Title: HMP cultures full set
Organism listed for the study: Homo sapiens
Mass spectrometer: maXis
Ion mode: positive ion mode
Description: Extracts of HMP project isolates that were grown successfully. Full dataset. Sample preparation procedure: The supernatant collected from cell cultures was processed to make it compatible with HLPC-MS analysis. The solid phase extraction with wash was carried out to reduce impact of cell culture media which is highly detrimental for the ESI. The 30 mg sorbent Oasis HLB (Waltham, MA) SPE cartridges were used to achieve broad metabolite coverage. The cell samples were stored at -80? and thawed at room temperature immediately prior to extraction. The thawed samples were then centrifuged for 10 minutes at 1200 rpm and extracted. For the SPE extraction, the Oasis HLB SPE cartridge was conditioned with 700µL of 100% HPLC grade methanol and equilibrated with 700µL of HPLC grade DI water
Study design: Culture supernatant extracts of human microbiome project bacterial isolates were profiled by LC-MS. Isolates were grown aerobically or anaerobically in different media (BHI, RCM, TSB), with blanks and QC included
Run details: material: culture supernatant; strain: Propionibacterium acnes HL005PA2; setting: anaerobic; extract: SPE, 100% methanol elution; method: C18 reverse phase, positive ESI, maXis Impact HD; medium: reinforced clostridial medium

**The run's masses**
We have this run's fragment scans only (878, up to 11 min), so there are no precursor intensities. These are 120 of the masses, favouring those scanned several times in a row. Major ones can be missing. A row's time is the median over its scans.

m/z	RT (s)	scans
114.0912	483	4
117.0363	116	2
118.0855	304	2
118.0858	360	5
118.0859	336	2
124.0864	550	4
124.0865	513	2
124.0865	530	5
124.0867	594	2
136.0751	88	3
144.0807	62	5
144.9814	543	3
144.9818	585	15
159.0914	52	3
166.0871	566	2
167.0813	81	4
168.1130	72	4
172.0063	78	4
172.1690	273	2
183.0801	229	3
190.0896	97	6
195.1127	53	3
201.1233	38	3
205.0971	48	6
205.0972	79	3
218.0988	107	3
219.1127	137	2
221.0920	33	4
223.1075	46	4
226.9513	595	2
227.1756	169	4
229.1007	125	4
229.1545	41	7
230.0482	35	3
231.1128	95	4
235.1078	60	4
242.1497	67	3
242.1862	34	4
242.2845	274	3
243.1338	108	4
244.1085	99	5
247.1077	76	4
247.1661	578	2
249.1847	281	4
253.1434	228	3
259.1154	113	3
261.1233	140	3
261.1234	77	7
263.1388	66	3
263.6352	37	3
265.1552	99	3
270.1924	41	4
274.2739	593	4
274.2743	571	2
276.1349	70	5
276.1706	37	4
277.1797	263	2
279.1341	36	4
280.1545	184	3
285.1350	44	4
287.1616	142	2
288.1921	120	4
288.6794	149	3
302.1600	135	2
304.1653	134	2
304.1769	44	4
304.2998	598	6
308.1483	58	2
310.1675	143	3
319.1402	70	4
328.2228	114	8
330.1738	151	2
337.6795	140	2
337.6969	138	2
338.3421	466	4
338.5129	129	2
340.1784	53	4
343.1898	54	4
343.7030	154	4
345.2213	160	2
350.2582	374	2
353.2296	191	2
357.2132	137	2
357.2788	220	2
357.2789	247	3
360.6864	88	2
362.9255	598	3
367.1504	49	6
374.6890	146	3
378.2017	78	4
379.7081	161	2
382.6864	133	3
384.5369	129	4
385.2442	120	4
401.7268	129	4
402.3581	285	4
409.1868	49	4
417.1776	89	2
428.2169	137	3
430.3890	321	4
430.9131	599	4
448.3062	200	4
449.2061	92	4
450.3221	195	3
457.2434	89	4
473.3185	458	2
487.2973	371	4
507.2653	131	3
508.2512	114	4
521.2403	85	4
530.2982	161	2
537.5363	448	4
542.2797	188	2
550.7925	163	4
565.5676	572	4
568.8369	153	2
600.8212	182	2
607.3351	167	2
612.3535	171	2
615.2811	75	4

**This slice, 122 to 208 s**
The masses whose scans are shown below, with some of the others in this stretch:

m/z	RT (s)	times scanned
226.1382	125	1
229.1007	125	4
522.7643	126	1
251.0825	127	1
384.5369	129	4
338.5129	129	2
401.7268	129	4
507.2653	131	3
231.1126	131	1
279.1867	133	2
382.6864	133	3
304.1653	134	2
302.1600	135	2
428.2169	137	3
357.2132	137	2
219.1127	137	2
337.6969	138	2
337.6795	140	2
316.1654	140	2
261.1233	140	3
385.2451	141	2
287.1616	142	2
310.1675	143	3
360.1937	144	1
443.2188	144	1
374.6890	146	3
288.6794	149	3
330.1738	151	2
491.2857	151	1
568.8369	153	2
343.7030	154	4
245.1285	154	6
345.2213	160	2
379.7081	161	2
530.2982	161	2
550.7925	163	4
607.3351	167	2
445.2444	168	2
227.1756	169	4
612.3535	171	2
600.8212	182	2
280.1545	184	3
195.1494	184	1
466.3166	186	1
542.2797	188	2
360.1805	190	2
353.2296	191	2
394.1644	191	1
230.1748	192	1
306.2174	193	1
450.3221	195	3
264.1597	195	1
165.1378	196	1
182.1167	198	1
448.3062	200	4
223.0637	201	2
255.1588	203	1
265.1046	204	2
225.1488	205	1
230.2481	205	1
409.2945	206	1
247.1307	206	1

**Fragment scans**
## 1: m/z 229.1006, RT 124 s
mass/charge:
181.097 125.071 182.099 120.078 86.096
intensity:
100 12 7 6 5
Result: [M+H]+ of C10H16N2O2S; a weak lead is cyclo(methionylpropyl), CSCCC1NC(=O)C2CCCN2C1=O or something close to it. This scan alone may not settle the call.
Peak assignments: 181.097 C9H13N2O2+; 125.071 C6H9N2O+; 86.096 C5H12N+

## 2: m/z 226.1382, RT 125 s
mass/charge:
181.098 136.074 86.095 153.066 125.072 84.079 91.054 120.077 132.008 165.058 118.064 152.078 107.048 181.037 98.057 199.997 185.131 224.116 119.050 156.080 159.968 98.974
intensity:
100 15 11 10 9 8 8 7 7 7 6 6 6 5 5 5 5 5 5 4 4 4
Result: Low-mass fragments fit 91.054 C7H7+, 86.095 C5H12N+.

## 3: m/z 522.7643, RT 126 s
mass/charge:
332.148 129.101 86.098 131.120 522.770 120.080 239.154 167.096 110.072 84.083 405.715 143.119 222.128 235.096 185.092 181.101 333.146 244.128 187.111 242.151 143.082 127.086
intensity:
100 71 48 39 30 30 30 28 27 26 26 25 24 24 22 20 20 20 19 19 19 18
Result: Low-mass fragments fit 120.080 C8H10N+.

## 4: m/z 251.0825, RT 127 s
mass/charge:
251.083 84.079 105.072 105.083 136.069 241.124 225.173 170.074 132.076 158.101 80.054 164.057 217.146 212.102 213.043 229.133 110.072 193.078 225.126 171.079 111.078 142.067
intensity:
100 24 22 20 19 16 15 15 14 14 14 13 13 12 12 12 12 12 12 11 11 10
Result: Appears at about the same time as scan 1, and the two masses fit one molecule, C10H16N2O2S, as [M+H]+ there and [M+Na]+ here. So this ion is probably C10H16N2NaO2S+.

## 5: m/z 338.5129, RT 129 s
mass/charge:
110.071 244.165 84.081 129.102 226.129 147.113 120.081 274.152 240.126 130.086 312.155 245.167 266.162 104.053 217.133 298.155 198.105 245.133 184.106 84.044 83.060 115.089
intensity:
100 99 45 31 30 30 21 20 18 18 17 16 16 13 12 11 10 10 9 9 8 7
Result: Low-mass fragments fit 120.081 C8H10N+, 84.081 C5H10N+, 84.044 C4H6NO+, 83.060 C4H7N2+.

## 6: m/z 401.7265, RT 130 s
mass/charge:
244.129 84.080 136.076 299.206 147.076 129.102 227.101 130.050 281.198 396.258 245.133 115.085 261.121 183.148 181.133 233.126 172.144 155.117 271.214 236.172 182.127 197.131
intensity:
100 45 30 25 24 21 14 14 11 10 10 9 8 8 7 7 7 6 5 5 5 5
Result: Low-mass fragments fit 147.076 C5H11N2O3+, 130.050 C5H8NO3+, 84.080 C5H10N+.

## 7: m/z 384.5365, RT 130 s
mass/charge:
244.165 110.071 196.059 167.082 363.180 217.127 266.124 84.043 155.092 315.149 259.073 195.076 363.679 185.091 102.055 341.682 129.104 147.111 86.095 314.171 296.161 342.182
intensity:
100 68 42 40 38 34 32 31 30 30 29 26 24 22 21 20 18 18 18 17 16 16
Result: Low-mass fragments fit 102.055 C4H8NO2+, 86.095 C5H12N+.

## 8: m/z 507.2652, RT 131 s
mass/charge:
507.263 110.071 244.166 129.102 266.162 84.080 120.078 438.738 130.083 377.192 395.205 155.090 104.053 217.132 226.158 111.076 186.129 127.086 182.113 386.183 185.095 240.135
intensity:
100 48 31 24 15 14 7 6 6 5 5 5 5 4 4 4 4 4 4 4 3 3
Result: Low-mass fragments fit 129.102 C6H13N2O+, 84.080 C5H10N+.

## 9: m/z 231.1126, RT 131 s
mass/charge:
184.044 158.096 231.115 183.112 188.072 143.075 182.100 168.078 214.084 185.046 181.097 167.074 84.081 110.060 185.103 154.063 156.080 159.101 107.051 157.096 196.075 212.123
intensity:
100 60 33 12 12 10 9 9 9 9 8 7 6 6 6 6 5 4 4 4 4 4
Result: Composition C13H15N2O2+; not identified further. This scan alone may not settle the call.

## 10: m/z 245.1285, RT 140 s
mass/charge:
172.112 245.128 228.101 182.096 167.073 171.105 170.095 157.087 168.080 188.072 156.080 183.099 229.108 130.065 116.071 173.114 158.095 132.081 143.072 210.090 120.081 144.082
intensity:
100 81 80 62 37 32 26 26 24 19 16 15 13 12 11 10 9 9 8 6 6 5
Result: Composition C14H17N2O2+; not identified further.
Peak assignments: 245.128 C14H17N2O2+ precursor; 229.108 C14H15NO2+•; 228.101 C14H14NO2+; 210.090 C14H12NO+; 182.096 C13H12N+; 172.112 C12H14N+; 171.105 C12H13N+•; 170.095 C12H12N+; 168.080 C12H10N+; 167.073 C12H9N+•; 158.095 C11H12N+; 157.087 C11H11N+•; 156.080 C11H10N+; 132.081 C9H10N+; 130.065 C9H8N+; 120.081 C8H10N+; 116.071 C5H10NO2+

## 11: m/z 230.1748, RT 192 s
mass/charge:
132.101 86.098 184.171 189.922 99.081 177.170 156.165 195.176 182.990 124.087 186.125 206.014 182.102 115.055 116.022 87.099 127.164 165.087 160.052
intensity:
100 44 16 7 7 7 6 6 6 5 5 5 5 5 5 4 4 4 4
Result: Ion C12H24NO3+, likely [M+H]+ of C12H23NO3; structure open. This scan alone may not settle the call.
Peak assignments: 132.101 C6H14NO2+; 115.055 C9H7+

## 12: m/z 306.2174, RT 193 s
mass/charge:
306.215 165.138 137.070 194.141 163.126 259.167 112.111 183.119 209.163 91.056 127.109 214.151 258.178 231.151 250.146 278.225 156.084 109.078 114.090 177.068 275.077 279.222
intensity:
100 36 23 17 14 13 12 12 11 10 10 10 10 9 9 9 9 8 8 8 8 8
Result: Low-mass fragments fit 165.138 C10H17N2+, 112.111 C7H14N+.

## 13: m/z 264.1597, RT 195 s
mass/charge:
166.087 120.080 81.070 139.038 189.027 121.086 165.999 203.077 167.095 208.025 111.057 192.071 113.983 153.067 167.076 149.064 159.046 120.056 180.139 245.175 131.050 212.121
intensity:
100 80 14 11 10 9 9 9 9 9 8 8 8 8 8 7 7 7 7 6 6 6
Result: Likely Phe-C6:0, CCCCCC(=O)NC(Cc1ccccc1)C(=O)O or a close isomer (C15H21NO3, [M+H]+). Class: Carboxylic acids and derivatives.
Peak assignments: 180.139 C11H18NO+; 166.087 C9H12NO2+; 139.038 C7H7O3+; 120.080 C8H10N+; 81.070 C6H9+
Ranked candidates for C15H21NO3 [M+H]+: 43% Phe-C6:0, CCCCCC(=O)NC(Cc1ccccc1)C(=O)O; 30% 2-(4-methylpentanoylamino)-3-phenylpropanoic acid, CC(C)CCC(=O)NC(Cc1ccccc1)C(=O)O; 27% other

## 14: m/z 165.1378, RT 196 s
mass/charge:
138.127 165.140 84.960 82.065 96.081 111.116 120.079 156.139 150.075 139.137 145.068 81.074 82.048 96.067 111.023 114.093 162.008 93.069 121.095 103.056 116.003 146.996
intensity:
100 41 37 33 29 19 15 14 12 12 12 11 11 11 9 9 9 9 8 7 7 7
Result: Ion C10H17N2+, likely [M+H]+ of C10H16N2; structure open. This scan alone may not settle the call.
Peak assignments: 138.127 C9H16N+; 111.116 C8H15+; 96.081 C6H10N+; 93.069 C7H9+; 82.065 C5H8N+
Ranked candidates for C10H16N2 [M+H]+: 28% 2,5-diisocyano-2,5-dimethylhexane, [C-]#[N+]C(C)(C)CCC(C)(C)[N+]#[C-]; 12% 1,8-diisocyanooctane, [C-]#[N+]CCCCCCCC[N+]#[C-]; 9% 2,2,5,5-tetramethylhexanedinitrile, CC(C)(C#N)CCC(C)(C)C#N; 4% 2,5-diisocyano-2,4-dimethylhexane, [C-]#[N+]C(C)C(C)CC(C)(C)[N+]#[C-]; 47% other

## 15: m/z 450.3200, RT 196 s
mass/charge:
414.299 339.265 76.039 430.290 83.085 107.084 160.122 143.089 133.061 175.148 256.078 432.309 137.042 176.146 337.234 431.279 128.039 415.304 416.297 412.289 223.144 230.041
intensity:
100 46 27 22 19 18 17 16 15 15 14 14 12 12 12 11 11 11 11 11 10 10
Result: Likely glycodeoxycholic acid, CC(CCC(=O)NCC(=O)O)C1CCC2C3CCC4CC(O)CCC4(C)C3CC(O)C12C or a close isomer (C26H43NO5, [M+H]+). Class: Steroids and steroid derivatives.
Peak assignments: 432.309 C26H42NO4+; 414.299 C26H40NO3+; 339.265 C24H35O+; 337.234 C20H33O4+; 175.148 C13H19+; 107.084 C8H11+; 83.085 C6H11+; 76.039 C2H6NO2+
Ranked candidates for C26H43NO5 [M+H]+: 25% glycodeoxycholic acid, CC(CCC(=O)NCC(=O)O)C1CCC2C3CCC4CC(O)CCC4(C)C3CC(O)C12C; 75% other

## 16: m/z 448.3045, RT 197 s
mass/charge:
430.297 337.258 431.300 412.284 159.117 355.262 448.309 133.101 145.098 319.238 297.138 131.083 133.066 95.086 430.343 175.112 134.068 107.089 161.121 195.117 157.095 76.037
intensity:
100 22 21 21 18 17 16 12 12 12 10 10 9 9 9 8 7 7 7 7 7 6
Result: Ion C26H42NO5+, likely [M+H]+ of C26H41NO5; structure open. Class: Steroids and steroid derivatives.
Peak assignments: 448.309 C26H42NO5+ precursor; 430.297 C26H40NO4+; 412.284 C26H38NO3+; 355.262 C24H35O2+; 337.258 C20H35NO3+•; 195.117 C15H15+; 175.112 C12H15O+; 159.117 C12H15+; 133.101 C10H13+; 95.086 C7H11+

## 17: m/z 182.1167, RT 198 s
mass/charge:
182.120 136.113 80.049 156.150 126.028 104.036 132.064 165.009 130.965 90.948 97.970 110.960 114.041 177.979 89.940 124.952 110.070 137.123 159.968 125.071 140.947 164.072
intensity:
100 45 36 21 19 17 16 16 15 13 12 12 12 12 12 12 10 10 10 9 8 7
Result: Low-mass fragments fit 125.071 C6H9N2O+, 80.049 C5H6N+.

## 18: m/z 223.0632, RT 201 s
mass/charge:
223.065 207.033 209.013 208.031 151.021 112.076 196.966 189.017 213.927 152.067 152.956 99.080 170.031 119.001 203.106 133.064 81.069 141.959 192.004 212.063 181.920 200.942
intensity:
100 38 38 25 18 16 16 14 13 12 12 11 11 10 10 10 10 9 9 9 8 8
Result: Likely siloxane background ion. This scan alone may not settle the call.

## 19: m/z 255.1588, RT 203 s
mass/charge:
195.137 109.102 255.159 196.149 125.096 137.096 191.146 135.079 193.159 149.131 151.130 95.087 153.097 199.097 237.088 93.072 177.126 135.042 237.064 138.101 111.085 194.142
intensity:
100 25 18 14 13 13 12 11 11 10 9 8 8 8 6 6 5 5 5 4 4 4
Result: Ion C14H23O4+, likely [M+H]+ of C14H22O4; structure open.
Peak assignments: 255.159 C14H23O4+ precursor; 199.097 C10H15O4+; 195.137 C12H19O2+; 193.159 C13H21O+; 177.126 C12H17O+; 149.131 C11H17+; 137.096 C9H13O+; 135.079 C9H11O+; 125.096 C8H13O+

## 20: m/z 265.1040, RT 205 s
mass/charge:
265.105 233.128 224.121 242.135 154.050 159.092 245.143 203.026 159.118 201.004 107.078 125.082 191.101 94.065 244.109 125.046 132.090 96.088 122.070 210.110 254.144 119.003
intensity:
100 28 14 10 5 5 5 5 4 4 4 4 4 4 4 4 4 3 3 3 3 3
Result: Low-mass fragments fit 94.065 C6H8N+.

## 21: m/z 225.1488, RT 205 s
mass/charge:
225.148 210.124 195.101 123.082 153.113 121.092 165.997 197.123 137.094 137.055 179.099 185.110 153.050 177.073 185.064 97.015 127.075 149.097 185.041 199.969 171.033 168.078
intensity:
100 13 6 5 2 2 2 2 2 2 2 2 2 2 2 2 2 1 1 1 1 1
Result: Tentative composition C13H21O3+.

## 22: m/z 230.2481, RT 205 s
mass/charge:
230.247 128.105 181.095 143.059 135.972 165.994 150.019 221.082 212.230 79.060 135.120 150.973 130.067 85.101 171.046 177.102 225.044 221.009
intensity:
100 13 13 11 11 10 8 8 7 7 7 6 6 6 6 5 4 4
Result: Tentative composition C14H32NO+.

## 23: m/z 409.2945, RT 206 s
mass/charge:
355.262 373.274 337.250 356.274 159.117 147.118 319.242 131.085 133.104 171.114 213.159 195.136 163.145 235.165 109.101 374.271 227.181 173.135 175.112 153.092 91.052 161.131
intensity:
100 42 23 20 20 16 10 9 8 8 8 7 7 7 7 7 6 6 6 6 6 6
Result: Likely Muricholic acid, CC(CCC(=O)O)C1CCC2C3C(O)C(O)C4CC(O)CCC4(C)C3CCC12C or a close isomer (C24H40O5, [M+H]+).
Peak assignments: 373.274 C24H37O3+; 355.262 C24H35O2+; 337.250 C24H33O+; 319.242 C24H31+; 195.136 C12H19O2+; 175.112 C12H15O+; 161.131 C12H17+; 159.117 C12H15+; 131.085 C10H11+; 109.101 C8H13+
Ranked candidates for C24H40O5 [M+H]+: 44% Muricholic acid, CC(CCC(=O)O)C1CCC2C3C(O)C(O)C4CC(O)CCC4(C)C3CCC12C; 6% 3alpha,11beta,12beta-Trihydroxy-5beta-cholan-24-oic Acid, CC(CCC(=O)O)C1CCC2C3CCC4CC(O)CCC4(C)C3C(O)C(O)C12C; 6% 3a,4b,7a-trihydroxy-5b-cholanoic acid, CC(CCC(=O)O)C1CCC2C3C(O)CC4C(O)C(O)CCC4(C)C3CCC12C; 5% 3beta,5alpha,6beta-Trihydroxycholan-24-oic Acid, CC(CCC(=O)O)C1CCC2C3CC(O)C4(O)CC(O)CCC4(C)C3CCC12C; 4% 3alpha,12alpha,15alpha-Trihydroxy-5beta-cholan-24-oic Acid, CC(CCC(=O)O)C1CC(O)C2C3CCC4CC(O)CCC4(C)C3CC(O)C12C; 35% other

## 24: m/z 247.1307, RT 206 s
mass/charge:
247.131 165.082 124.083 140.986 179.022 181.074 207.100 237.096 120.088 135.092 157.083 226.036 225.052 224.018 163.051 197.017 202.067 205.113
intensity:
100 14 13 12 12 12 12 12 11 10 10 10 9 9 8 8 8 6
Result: Tentative composition C13H20NaO3+. Another ion of the same compound would help confirm this.

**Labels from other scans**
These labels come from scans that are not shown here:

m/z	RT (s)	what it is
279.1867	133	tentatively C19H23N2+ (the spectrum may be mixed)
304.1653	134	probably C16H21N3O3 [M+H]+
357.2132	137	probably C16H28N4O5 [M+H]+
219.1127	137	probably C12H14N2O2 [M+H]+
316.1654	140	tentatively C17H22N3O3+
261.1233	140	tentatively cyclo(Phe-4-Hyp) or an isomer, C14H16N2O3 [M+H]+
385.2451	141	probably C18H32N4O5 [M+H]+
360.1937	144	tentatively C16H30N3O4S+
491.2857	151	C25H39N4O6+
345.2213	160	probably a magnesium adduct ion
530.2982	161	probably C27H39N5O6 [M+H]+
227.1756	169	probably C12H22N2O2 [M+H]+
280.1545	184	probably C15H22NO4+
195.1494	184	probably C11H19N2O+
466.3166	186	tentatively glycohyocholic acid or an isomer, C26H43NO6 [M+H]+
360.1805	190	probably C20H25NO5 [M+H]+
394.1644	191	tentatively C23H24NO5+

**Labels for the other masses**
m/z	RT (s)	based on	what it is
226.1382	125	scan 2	unknown
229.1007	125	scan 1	tentatively cyclo(methionylpropyl) or an isomer, C10H16N2O2S [M+H]+
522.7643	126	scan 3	unknown
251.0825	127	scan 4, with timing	probably [M+Na]+ of the molecule that gives 229.1007 (tentatively cyclo(methionylpropyl) or an isomer)
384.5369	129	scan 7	unknown
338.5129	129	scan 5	unknown
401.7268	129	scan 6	unknown
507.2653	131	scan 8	unknown
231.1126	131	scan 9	probably C13H15N2O2+
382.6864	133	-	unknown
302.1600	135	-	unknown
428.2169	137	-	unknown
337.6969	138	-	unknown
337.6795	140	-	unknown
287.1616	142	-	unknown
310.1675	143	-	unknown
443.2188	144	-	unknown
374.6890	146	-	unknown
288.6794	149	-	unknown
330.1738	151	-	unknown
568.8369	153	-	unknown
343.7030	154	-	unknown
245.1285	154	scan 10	C14H17N2O2+
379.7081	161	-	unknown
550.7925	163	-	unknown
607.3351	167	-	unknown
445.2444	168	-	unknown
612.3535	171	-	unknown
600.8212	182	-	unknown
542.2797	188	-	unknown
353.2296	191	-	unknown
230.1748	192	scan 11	probably C12H23NO3 [M+H]+
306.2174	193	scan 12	unknown
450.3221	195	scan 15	likely glycodeoxycholic acid or an isomer, C26H43NO5 [M+H]+
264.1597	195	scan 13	likely Phe-C6:0 or an isomer, C15H21NO3 [M+H]+
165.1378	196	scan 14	probably C10H16N2 [M+H]+
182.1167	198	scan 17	unknown
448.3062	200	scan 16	probably C26H41NO5 [M+H]+
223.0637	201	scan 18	probably a siloxane background ion
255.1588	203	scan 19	probably C14H22O4 [M+H]+
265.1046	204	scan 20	unknown
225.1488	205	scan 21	tentatively C13H21O3+
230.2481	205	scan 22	tentatively C14H32NO+
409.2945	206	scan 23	likely Muricholic acid or an isomer, C24H40O5 [M+H]+
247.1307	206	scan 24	tentatively C13H20NaO3+

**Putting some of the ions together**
- At 125 s, 2 masses probably come from one molecule, tentatively cyclo(methionylpropyl) or an isomer (C10H16N2O2S): 229.1007 [M+H]+ and 251.0825 [M+Na]+.